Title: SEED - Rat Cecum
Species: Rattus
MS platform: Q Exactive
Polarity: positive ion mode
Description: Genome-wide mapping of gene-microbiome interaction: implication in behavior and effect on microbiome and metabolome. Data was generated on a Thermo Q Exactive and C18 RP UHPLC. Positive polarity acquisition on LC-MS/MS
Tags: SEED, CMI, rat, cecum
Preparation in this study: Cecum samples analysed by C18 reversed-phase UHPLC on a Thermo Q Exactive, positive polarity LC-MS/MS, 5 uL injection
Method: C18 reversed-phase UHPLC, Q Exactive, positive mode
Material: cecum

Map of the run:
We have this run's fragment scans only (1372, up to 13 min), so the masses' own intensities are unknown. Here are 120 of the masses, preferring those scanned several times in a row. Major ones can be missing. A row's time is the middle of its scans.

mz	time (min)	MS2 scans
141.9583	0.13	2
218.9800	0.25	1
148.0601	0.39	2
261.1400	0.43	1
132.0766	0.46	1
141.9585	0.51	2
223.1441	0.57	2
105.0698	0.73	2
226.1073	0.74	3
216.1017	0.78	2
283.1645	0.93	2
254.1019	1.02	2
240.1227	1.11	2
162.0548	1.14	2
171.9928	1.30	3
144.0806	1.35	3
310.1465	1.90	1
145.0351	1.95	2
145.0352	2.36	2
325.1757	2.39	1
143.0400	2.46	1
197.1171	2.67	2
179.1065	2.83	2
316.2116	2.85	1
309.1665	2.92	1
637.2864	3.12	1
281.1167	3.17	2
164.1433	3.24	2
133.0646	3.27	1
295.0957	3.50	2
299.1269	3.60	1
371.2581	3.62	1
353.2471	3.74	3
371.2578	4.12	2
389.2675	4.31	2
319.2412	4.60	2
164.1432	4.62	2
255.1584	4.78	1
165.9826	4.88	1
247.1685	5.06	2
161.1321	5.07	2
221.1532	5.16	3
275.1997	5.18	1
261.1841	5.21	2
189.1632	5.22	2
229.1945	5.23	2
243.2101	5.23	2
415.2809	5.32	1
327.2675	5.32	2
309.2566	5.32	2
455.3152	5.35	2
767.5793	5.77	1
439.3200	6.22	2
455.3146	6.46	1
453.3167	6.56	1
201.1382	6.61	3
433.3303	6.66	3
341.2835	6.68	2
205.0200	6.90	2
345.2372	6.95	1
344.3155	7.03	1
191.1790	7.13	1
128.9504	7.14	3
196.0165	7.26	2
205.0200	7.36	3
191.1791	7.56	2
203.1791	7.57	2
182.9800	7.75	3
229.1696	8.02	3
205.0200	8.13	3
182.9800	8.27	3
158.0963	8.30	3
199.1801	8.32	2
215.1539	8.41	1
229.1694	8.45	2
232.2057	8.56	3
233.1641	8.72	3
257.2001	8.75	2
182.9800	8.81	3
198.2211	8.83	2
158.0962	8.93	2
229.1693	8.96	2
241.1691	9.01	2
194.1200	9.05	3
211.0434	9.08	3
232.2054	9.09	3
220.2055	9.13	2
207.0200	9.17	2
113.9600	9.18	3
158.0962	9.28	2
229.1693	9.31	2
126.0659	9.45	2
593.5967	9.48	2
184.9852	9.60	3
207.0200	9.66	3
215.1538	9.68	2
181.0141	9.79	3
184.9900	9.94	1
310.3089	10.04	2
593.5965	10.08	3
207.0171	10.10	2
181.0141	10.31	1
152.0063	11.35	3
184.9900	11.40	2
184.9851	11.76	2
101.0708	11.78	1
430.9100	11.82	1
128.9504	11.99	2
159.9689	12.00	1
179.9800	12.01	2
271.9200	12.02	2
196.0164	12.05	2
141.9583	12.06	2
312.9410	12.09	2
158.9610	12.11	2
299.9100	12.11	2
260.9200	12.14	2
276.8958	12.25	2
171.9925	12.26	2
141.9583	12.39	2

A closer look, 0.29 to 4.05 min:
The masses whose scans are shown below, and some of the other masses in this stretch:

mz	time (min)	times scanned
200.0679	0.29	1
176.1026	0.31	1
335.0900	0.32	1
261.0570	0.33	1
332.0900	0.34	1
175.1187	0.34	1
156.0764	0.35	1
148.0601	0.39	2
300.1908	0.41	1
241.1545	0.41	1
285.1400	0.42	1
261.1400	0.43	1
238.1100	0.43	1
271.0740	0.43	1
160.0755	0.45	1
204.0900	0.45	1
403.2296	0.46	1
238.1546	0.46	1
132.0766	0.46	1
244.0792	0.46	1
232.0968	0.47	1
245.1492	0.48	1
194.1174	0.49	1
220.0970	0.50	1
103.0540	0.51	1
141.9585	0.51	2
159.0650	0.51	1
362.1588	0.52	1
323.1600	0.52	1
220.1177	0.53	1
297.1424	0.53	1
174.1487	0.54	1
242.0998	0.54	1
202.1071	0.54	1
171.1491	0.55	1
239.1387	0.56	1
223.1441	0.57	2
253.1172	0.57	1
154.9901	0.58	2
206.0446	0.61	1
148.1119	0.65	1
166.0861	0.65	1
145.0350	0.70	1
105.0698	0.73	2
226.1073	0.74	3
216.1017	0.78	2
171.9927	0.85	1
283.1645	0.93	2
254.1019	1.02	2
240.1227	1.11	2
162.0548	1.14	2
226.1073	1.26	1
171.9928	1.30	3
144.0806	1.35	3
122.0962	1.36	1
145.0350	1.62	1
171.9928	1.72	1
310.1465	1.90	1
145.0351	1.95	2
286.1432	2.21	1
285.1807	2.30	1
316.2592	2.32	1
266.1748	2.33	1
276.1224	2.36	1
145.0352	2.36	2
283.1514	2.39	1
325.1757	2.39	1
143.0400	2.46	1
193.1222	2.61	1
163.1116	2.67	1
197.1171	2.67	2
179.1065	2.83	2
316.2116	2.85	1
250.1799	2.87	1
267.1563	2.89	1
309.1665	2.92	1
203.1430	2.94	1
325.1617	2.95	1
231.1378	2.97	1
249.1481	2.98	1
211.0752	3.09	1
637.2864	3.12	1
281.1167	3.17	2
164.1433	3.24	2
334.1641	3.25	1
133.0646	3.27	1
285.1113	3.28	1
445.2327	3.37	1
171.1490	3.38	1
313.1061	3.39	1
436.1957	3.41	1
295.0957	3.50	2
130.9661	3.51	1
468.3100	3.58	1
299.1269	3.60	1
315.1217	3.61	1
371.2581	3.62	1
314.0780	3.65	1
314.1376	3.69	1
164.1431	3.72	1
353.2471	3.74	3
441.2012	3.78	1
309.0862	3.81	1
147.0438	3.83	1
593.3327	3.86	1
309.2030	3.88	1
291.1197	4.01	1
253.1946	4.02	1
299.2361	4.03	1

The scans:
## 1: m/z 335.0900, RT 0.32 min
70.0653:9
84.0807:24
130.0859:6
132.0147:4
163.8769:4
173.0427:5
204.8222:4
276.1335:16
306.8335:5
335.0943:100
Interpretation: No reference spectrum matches. Formula: undetermined. Small ions: 84.0807 C5H10N+, 70.0653 C4H8N+. Commonly read as 84.0807 (lysine or pipecolate immonium), 70.0653 (proline immonium), though other structures fit.

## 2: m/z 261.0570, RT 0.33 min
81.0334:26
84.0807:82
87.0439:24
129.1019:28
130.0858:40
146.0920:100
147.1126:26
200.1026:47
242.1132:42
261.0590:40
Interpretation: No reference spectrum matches. Formula: undetermined. Small ions: 87.0439 C4H7O2+, 81.0334 C5H5O+.

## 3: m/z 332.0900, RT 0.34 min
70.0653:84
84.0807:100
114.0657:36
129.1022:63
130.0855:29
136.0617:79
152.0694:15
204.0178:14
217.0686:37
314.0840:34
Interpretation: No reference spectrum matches. Ranked ion formulas (unconfirmed): C15H15ClN5O2+ 0.32. Small ions: 129.1022 C6H13N2O+, 114.0657 C4H8N3O+, 84.0807 C5H10N+, 70.0653 C4H8N+. Commonly read as 84.0807 (lysine or pipecolate immonium), 70.0653 (proline immonium), though other structures fit.

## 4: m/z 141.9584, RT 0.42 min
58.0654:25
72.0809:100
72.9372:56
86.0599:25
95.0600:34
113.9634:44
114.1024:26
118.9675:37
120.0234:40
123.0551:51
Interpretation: Likely iron adduct ion: FeC3H4NO2+. This scan alone may not settle the call.

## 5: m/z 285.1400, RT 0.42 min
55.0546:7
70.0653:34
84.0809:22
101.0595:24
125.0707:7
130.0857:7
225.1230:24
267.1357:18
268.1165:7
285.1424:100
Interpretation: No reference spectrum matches. Formula: undetermined. Small ions: 101.0595 C5H9O2+, 84.0809 C5H10N+, 70.0653 C4H8N+, 55.0546 C4H7+. Commonly read as 84.0809 (lysine or pipecolate immonium), 70.0653 (proline immonium), though other structures fit.

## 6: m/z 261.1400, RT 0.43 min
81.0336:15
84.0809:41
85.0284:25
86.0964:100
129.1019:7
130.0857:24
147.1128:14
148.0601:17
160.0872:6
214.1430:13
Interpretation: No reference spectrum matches. Formula: undetermined. Small ions: 84.0809 C5H10N+. Commonly read as 84.0809 (lysine or pipecolate immonium), though other structures fit.

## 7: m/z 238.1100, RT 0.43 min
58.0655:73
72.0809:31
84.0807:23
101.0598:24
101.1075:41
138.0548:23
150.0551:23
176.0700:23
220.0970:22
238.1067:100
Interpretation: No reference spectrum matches. Ranked ion formulas (unconfirmed): C12H17ClN3+ 0.26. Small ions: 101.0598 C5H9O2+, 84.0807 C5H10N+, 72.0809 C4H10N+, 58.0655 C3H8N+. Commonly read as 84.0807 (lysine or pipecolate immonium), though other structures fit.

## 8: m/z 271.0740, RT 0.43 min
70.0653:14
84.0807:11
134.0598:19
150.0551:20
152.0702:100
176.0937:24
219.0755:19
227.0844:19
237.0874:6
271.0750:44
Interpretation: Tentative composition C11H15N2O4S+.
Peak assignments: 271.0750: precursor; 237.0874: C11H13N2O4+ loss of H2S; 227.0844: C10H15N2O2S+ loss of CO2; 219.0755: C11H11N2O3+; 176.0937: C10H12N2O+•; 152.0702: C8H10NO2+; 150.0551: C8H8NO2+; 134.0598: C8H8NO+; 84.0807: C5H10N+; 70.0653: C4H8N+
Possible structures for C11H14N2O4S [M+H]+ (probability): Cc1ncc(CO)c(C2NC(C(=O)O)CS2)c1O 33%; other 67%

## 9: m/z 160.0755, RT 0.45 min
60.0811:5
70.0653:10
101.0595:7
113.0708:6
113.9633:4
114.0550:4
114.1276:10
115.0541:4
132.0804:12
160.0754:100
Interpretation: Ion C10H10NO+, likely [M+H]+ of C10H9NO; structure open.

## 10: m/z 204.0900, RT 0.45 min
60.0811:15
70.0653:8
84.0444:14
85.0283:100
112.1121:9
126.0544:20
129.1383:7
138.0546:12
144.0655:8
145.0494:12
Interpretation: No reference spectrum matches. Formula: undetermined. Small ions: 138.0546 C7H8NO2+, 112.1121 C7H14N+, 84.0444 C4H6NO+, 70.0653 C4H8N+, 60.0811 C3H10N+.

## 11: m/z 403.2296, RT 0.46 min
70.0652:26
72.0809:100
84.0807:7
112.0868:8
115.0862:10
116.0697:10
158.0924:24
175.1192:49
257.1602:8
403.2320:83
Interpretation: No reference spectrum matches. Ranked ion formulas (unconfirmed): C16H31N6O6+ 0.23. Small ions: 116.0697 C5H10NO2+, 115.0862 C5H11N2O+, 112.0868 C5H10N3+, 84.0807 C5H10N+, 72.0809 C4H10N+, 70.0652 C4H8N+. Commonly read as 70.0652 (proline immonium), though other structures fit.

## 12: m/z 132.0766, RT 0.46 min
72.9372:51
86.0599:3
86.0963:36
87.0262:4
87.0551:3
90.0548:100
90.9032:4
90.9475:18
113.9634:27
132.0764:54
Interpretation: [M+H]+ of C4H9N3O2, probably Creatine, CN(CC(=O)O)C(=N)N.

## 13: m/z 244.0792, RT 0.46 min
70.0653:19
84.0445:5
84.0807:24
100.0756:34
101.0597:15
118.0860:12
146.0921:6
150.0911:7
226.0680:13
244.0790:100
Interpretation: Ion C8H15NNaO6+, likely [M+Na]+ of C8H15NO6; structure open. This scan alone may not settle the call.
Peak assignments: 244.0790: precursor; 226.0680: C8H13NNaO5+ loss of H2O; 118.0860: C5H12NO2+; 101.0597: C5H9O2+; 100.0756: C5H10NO+; 84.0807: C5H10N+; 84.0445: C4H6NO+; 70.0653: C4H8N+
Possible structures for C8H15NO6 [M+Na]+ (probability): N-Acetyl-D-Mannosamine, CC(=O)NC(C=O)C(O)C(O)C(O)CO 9%; N-acetylglucosamine, CC(=O)NC1C(O)OC(CO)C(O)C1O 4%; other 87%

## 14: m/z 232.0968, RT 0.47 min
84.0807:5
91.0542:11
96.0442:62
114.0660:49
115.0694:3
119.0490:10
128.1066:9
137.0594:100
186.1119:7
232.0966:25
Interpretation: Tentative composition C13H14NO3+.
Peak assignments: 232.0966: precursor; 137.0594: C8H9O2+ loss of C5H5NO; 119.0490: C8H7O+; 96.0442: C5H6NO+; 91.0542: C7H7+; 84.0807: C5H10N+
Possible structures for C13H14NO3 [M]+ (probability): Oc1ccc[n+](CCc2ccc(O)c(O)c2)c1 (in silico) 18%; other 82%

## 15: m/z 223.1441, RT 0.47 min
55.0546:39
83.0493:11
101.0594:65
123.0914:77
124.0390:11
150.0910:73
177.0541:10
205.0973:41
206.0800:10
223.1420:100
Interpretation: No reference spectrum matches. Ranked ion formulas (unconfirmed): C12H19N2O2+ 0.35. Small ions: 150.0910 C9H12NO+, 124.0390 C6H6NO2+, 123.0914 C7H11N2+, 101.0594 C5H9O2+, 83.0493 C5H7O+, 55.0546 C4H7+.

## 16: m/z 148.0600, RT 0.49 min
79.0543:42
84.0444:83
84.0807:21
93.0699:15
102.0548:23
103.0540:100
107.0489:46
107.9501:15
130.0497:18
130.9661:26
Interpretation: Ion formula C5H10NO4+; adduct and structure open. Some main peaks are unassigned, so the spectrum may be mixed.

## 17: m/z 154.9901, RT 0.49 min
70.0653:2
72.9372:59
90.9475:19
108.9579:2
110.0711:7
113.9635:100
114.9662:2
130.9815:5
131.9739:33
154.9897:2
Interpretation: Likely inorganic or metal-containing ion.

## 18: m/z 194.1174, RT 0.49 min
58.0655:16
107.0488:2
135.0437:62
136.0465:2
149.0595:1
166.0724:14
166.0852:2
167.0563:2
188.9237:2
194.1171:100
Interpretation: [M]+ of C11H16NO2; best candidate, uncertain: (4-carboxyphenyl)methyl-trimethylazanium, C[N+](C)(C)Cc1ccc(C(=O)O)cc1.
Peak assignments: 194.1171: precursor; 135.0437: C8H7O2+ loss of C3H9N; 58.0655: C3H8N+
Possible structures for C11H16NO2 [M]+ (probability): (4-carboxyphenyl)methyl-trimethylazanium, C[N+](C)(C)Cc1ccc(C(=O)O)cc1 56%; (3-carboxyphenyl)methyl-trimethylazanium, C[N+](C)(C)Cc1cccc(C(=O)O)c1 6%; other 38%

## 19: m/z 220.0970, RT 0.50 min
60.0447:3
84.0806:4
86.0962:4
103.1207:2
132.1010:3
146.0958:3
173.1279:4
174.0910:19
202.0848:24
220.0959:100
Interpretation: Tentative composition C12H14NO3+.

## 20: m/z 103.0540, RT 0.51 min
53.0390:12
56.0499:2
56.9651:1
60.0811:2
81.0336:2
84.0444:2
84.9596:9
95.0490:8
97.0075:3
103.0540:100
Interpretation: Ion formula C8H7+; adduct and structure open. This scan alone may not settle the call.

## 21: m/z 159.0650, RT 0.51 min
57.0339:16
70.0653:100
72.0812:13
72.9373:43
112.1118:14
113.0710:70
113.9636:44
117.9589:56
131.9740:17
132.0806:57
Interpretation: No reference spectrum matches. Formula: undetermined. Small ions: 113.0710 C5H9N2O+, 57.0339 C3H5O+.

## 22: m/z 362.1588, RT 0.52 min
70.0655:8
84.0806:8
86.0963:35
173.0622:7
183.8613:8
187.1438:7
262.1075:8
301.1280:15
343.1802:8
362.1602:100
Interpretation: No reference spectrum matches. Formula: undetermined. Small ions: 86.0963 C5H12N+, 84.0806 C5H10N+, 70.0655 C4H8N+. Commonly read as 86.0963 (leucine or isoleucine immonium), 84.0806 (lysine or pipecolate immonium), 70.0655 (proline immonium), though other structures fit.

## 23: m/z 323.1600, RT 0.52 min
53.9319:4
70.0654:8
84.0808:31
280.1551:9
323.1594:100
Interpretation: Tentative composition C16H23N2O5+. Another ion of the same compound would help confirm this.
Peak assignments: 323.1594: precursor; 280.1551: C15H22NO4+ loss of HNCO; 84.0808: C5H10N+; 70.0654: C4H8N+

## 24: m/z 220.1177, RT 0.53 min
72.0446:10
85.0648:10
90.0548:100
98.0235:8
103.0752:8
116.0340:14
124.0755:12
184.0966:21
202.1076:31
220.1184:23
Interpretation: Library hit: pantothenic acid; C9H17NO5; [M+H]+; CC(C)(CO)C(O)C(=O)NCCC(=O)O.
Peak assignments: 220.1184: precursor; 202.1076: C9H16NO4+ loss of H2O; 184.0966: C9H14NO3+ loss of 2 H2O; 124.0755: C7H10NO+; 116.0340: C4H6NO3+ (piece *C(=O)NCCC(=O)O); 103.0752: C5H11O2+ (piece *C(O)C(C)(C)CO); 98.0235: C4H4NO2+; 90.0548: C3H8NO2+; 85.0648: C5H9O+; 72.0446: C3H6NO+

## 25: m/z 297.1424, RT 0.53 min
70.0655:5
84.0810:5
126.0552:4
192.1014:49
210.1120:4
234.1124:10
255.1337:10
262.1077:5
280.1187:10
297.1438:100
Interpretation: Ion C14H21N2O5+, likely [M+H]+ of C14H20N2O5; structure open. This scan alone may not settle the call.
Peak assignments: 297.1438: precursor; 280.1187: C14H18NO5+ loss of NH3; 262.1077: C14H16NO4+ loss of H2O + NH3; 255.1337: C12H19N2O4+ loss of C2H2O; 234.1124: C13H16NO3+ loss of CH5NO2; 210.1120: C11H16NO3+ loss of C3H5NO2; 192.1014: C11H14NO2+; 126.0552: C6H8NO2+; 84.0810: C5H10N+; 70.0655: C4H8N+
Possible structures for C14H20N2O5 [M+H]+ (probability): CC(=O)NC(CCCCn1cc(O)c(=O)cc1C)C(=O)O (in silico) 6%; CC(=O)NC(CCCCn1ccc(=O)c(O)c1C)C(=O)O (in silico) 4%; CC(=O)NC(CCCCNCC(=O)c1ccco1)C(=O)O (in silico) 3%; other 87%

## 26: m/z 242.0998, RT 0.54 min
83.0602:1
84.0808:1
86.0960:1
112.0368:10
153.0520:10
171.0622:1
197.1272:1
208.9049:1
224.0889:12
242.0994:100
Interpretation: Appears at about the same time as scan 24, and the two masses fit one molecule, C9H17NO5, as [M+H]+ there and [M+Na]+ here. [M+Na]+ of C9H17NO5, probably pantothenic acid, CC(C)(CO)C(O)C(=O)NCCC(=O)O.
Peak assignments: 242.0994: precursor; 224.0889: C9H15NNaO4+ loss of H2O; 171.0622: C6H12NaO4+ loss of C3H5NO; 153.0520: C6H10NaO3+ loss of C3H7NO2; 112.0368: C3H7NNaO2+; 86.0960: C5H12N+; 84.0808: C5H10N+
Possible structures for C9H17NO5 [M+Na]+ (probability): pantothenic acid, CC(C)(CO)C(O)C(=O)NCCC(=O)O 84%; other 16%

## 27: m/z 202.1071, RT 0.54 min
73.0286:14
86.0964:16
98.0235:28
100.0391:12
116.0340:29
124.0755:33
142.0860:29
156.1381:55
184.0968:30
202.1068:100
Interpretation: Appears at about the same time as scan 24, and the two masses fit one molecule, C9H17NO5, as [M+H]+ there and [M+H-H2O]+ here. The ion is then C9H16NO4+.
Peak assignments: 202.1068: precursor; 184.0968: C9H14NO3+ loss of H2O; 142.0860: C7H12NO2+ loss of C2H4O2; 124.0755: C7H10NO+ loss of C2H6O3; 116.0340: C4H6NO3+ loss of C5H10O; 100.0391: C4H6NO2+; 98.0235: C4H4NO2+; 86.0964: C5H12N+; 73.0286: C3H5O2+

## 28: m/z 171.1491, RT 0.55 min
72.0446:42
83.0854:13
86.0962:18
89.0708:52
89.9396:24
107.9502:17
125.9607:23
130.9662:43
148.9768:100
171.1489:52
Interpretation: Tentative composition C9H19N2O+. Some main peaks are unassigned, so the spectrum may be mixed.

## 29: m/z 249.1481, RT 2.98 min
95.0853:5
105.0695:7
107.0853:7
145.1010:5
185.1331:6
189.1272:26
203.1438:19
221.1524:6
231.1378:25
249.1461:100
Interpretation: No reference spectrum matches. Formula: undetermined. Neutral losses: H2O to 231.1378, CH2O2 to 203.1438, C2H4O2 to 189.1272, CH2O2 + H2O to 185.1331. Small ions: 145.1010 C11H13+, 107.0853 C8H11+, 105.0695 C8H9+, 95.0853 C7H11+.

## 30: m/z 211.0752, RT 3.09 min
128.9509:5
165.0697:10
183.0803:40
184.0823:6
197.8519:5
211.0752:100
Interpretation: Ion C14H11O2+, likely [M+H]+ of C14H10O2; structure open.
Peak assignments: 211.0752: precursor; 183.0803: C13H11O+ loss of CO; 165.0697: C13H9+ loss of CH2O2

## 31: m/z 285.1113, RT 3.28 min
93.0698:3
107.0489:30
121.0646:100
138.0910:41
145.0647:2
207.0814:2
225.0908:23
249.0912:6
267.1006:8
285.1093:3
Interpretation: Ion C17H17O4+, likely [M+H]+ of C17H16O4; structure open.
Peak assignments: 285.1093: precursor; 267.1006: C17H15O3+ loss of H2O; 249.0912: C17H13O2+ loss of 2 H2O; 225.0908: C15H13O2+ loss of C2H4O2; 121.0646: C8H9O+; 107.0489: C7H7O+

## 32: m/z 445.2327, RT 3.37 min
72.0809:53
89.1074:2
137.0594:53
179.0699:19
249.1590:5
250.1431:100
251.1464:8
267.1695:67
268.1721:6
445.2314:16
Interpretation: [M+H]+ of C24H32N2O6; best candidate, uncertain: JBIR-94, COc1cc(CCC(=O)NCCCCNC(=O)CCc2ccc(O)c(OC)c2)ccc1O.
Peak assignments: 445.2314: precursor; 267.1695: C14H23N2O3+; 250.1431: C14H20NO3+; 249.1590: C14H21N2O2+; 179.0699: C10H11O3+; 137.0594: C8H9O2+; 72.0809: C4H10N+
Possible structures for C24H32N2O6 [M+H]+ (probability): JBIR-94, COc1cc(CCC(=O)NCCCCNC(=O)CCc2ccc(O)c(OC)c2)ccc1O 70%; other 30%

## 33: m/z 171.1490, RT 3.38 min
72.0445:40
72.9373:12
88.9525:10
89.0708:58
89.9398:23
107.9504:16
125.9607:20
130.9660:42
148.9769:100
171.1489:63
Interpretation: Tentative composition C9H19N2O+. Some main peaks are unassigned, so the spectrum may be mixed.

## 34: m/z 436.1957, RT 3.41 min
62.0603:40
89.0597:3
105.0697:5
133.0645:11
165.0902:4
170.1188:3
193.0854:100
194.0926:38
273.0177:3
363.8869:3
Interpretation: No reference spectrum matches. Ranked ion formulas (unconfirmed): C22H30NO8+ 0.84. Under C22H30NO8+: fragments: 193.0854 C11H13O3+, 165.0902 C10H13O2+, 133.0645 C9H9O+, 105.0697 C8H9+.

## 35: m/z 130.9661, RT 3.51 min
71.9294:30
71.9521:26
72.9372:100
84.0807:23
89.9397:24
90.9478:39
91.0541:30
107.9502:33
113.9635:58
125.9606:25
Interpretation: Likely inorganic or metal-containing ion.

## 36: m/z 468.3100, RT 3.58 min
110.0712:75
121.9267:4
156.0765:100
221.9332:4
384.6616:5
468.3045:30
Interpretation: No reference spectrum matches. Formula: undetermined. Small ions: 156.0765 C6H10N3O2+, 110.0712 C5H8N3+. Commonly read as 110.0712 (histidine immonium), though other structures fit.

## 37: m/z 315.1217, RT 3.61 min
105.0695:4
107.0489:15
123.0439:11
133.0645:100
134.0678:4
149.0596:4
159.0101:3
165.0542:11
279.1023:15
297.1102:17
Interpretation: Ion C18H19O5+, likely [M+H]+ of C18H18O5; structure open.
Peak assignments: 279.1023: C18H15O3+ loss of 2 H2O; 165.0542: C9H9O3+; 149.0596: C9H9O2+; 133.0645: C9H9O+; 123.0439: C7H7O2+; 107.0489: C7H7O+; 105.0695: C8H9+
Possible structures for C18H18O5 [M+H]+ (probability): 5-Hydroxyenterolactone, O=C1OCC(Cc2cccc(O)c2)C1Cc1cc(O)cc(O)c1 26%; 4'-Hydroxyenterolactone, O=C1OCC(Cc2ccc(O)c(O)c2)C1Cc1cccc(O)c1 10%; 4-Hydroxyenterolactone, O=C1OCC(Cc2cccc(O)c2)C1Cc1ccc(O)c(O)c1 8%; 6'-Hydroxyenterolactone, O=C1OCC(Cc2cc(O)ccc2O)C1Cc1cccc(O)c1 4%; 6-Hydroxyenterolactone, O=C1OCC(Cc2cccc(O)c2)C1Cc1cc(O)ccc1O 4%; other 48%

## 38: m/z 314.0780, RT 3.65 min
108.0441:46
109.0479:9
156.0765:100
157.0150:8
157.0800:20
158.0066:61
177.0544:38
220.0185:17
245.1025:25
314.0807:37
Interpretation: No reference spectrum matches. Formula: undetermined. Small ions: 156.0765 C6H10N3O2+, 108.0441 C6H6NO+.

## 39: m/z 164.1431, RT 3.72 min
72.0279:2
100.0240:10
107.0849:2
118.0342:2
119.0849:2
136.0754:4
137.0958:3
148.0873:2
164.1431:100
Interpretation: Tentative composition C11H18N+. This scan alone may not settle the call.

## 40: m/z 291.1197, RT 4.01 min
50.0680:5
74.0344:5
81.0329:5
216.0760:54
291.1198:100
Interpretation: Tentative composition C14H20NaO5+. This scan alone may not settle the call.
Peak assignments: 291.1198: precursor; 216.0760: C11H13NaO3+•; 81.0329: C5H5O+

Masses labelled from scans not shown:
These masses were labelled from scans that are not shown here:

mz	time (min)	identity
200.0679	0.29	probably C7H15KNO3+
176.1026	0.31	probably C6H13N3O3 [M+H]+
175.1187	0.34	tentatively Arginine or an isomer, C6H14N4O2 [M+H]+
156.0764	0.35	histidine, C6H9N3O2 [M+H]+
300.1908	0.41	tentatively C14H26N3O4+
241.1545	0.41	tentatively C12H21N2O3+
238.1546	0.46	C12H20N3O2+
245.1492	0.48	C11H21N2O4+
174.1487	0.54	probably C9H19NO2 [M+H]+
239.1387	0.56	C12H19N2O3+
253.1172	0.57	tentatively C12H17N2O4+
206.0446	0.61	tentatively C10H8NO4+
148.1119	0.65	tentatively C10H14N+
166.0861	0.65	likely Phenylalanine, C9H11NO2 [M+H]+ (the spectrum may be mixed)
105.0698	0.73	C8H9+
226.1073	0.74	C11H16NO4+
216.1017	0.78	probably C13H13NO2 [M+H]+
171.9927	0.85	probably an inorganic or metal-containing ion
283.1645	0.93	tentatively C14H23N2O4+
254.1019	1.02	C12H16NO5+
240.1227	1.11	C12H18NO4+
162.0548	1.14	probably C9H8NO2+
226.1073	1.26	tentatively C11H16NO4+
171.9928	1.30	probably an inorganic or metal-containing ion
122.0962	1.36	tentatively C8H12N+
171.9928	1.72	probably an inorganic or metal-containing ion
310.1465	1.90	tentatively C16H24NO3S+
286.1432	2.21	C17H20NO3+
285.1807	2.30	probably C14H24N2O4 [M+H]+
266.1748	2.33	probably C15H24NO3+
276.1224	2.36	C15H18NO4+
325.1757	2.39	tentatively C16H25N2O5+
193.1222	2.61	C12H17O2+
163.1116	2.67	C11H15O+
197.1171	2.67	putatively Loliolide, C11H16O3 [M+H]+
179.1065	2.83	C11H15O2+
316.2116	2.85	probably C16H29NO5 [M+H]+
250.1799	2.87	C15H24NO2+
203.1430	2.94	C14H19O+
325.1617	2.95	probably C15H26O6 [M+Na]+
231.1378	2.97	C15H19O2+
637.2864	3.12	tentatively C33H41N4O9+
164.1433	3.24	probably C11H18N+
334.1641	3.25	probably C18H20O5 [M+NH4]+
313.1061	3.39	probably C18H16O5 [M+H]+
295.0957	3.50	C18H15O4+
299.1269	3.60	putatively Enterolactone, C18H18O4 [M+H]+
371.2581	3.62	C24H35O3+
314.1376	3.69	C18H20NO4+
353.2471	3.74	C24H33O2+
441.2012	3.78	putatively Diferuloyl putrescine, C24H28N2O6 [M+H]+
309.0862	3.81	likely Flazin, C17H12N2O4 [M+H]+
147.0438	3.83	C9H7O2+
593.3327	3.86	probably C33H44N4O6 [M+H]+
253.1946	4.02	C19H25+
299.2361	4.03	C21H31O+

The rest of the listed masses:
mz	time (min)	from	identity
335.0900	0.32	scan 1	unassigned
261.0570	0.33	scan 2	unassigned
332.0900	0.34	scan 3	unassigned
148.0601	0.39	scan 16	probably C5H10NO4+ (the spectrum may be mixed)
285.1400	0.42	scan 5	unassigned
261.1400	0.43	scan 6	unassigned
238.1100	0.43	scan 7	unassigned
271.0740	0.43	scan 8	tentatively C11H15N2O4S+
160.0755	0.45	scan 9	probably C10H9NO [M+H]+
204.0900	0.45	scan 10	unassigned
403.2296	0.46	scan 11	unassigned
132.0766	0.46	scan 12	likely Creatine, C4H9N3O2 [M+H]+
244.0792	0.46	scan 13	probably C8H15NO6 [M+Na]+
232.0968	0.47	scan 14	tentatively C13H14NO3+
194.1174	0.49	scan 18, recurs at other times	tentatively (4-carboxyphenyl)methyl-trimethylazanium, C11H16NO2 [M]+, usually a lab contaminant (perhaps background, or a peak's tail)
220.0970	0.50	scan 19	tentatively C12H14NO3+
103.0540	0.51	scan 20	probably C8H7+
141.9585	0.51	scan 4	probably an iron adduct ion
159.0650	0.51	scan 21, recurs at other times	unassigned (perhaps background, or a peak's tail)
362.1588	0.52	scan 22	unassigned
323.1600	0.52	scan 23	tentatively C16H23N2O5+
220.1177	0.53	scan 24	putatively pantothenic acid, C9H17NO5 [M+H]+
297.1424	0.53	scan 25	probably C14H20N2O5 [M+H]+
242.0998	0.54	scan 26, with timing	probably [M+Na]+ of the molecule that gives 220.1177 (putatively pantothenic acid)
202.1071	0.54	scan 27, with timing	probably [M+H-H2O]+ of the molecule that gives 220.1177 (putatively pantothenic acid)
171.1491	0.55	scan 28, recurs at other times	tentatively C9H19N2O+ (the spectrum may be mixed) (perhaps background, or a peak's tail)
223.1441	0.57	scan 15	unassigned
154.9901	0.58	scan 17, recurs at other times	probably an inorganic or metal-containing ion (perhaps background, or a peak's tail)
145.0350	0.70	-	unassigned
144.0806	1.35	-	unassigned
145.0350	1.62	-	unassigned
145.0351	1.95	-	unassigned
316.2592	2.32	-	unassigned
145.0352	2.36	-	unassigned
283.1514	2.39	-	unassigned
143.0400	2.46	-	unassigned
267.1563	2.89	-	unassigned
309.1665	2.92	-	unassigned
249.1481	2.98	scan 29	unassigned
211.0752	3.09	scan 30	probably C14H10O2 [M+H]+
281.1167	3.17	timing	probably [M+H-2H2O]+ of the molecule that gives 334.1641 (C18H20O5)
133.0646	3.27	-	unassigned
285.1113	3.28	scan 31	probably C17H16O4 [M+H]+
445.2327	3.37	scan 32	tentatively JBIR-94, C24H32N2O6 [M+H]+
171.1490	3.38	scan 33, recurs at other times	tentatively C9H19N2O+ (the spectrum may be mixed) (perhaps background, or a peak's tail)
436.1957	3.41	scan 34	unassigned
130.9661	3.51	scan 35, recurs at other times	probably an inorganic or metal-containing ion (perhaps background, or a peak's tail)
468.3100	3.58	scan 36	unassigned
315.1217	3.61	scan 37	probably C18H18O5 [M+H]+
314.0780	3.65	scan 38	unassigned
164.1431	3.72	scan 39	tentatively C11H18N+
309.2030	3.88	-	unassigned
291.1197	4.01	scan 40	tentatively C14H20NaO5+

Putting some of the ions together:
- At 0.53 min, 3 masses probably come from one molecule, putatively pantothenic acid (C9H17NO5): 220.1177 [M+H]+, 242.0998 [M+Na]+ and 202.1071 [M+H-H2O]+.
- At 3.25 min, 2 masses probably come from one molecule, C18H20O5: 334.1641 [M+NH4]+ and 281.1167 [M+H-2H2O]+.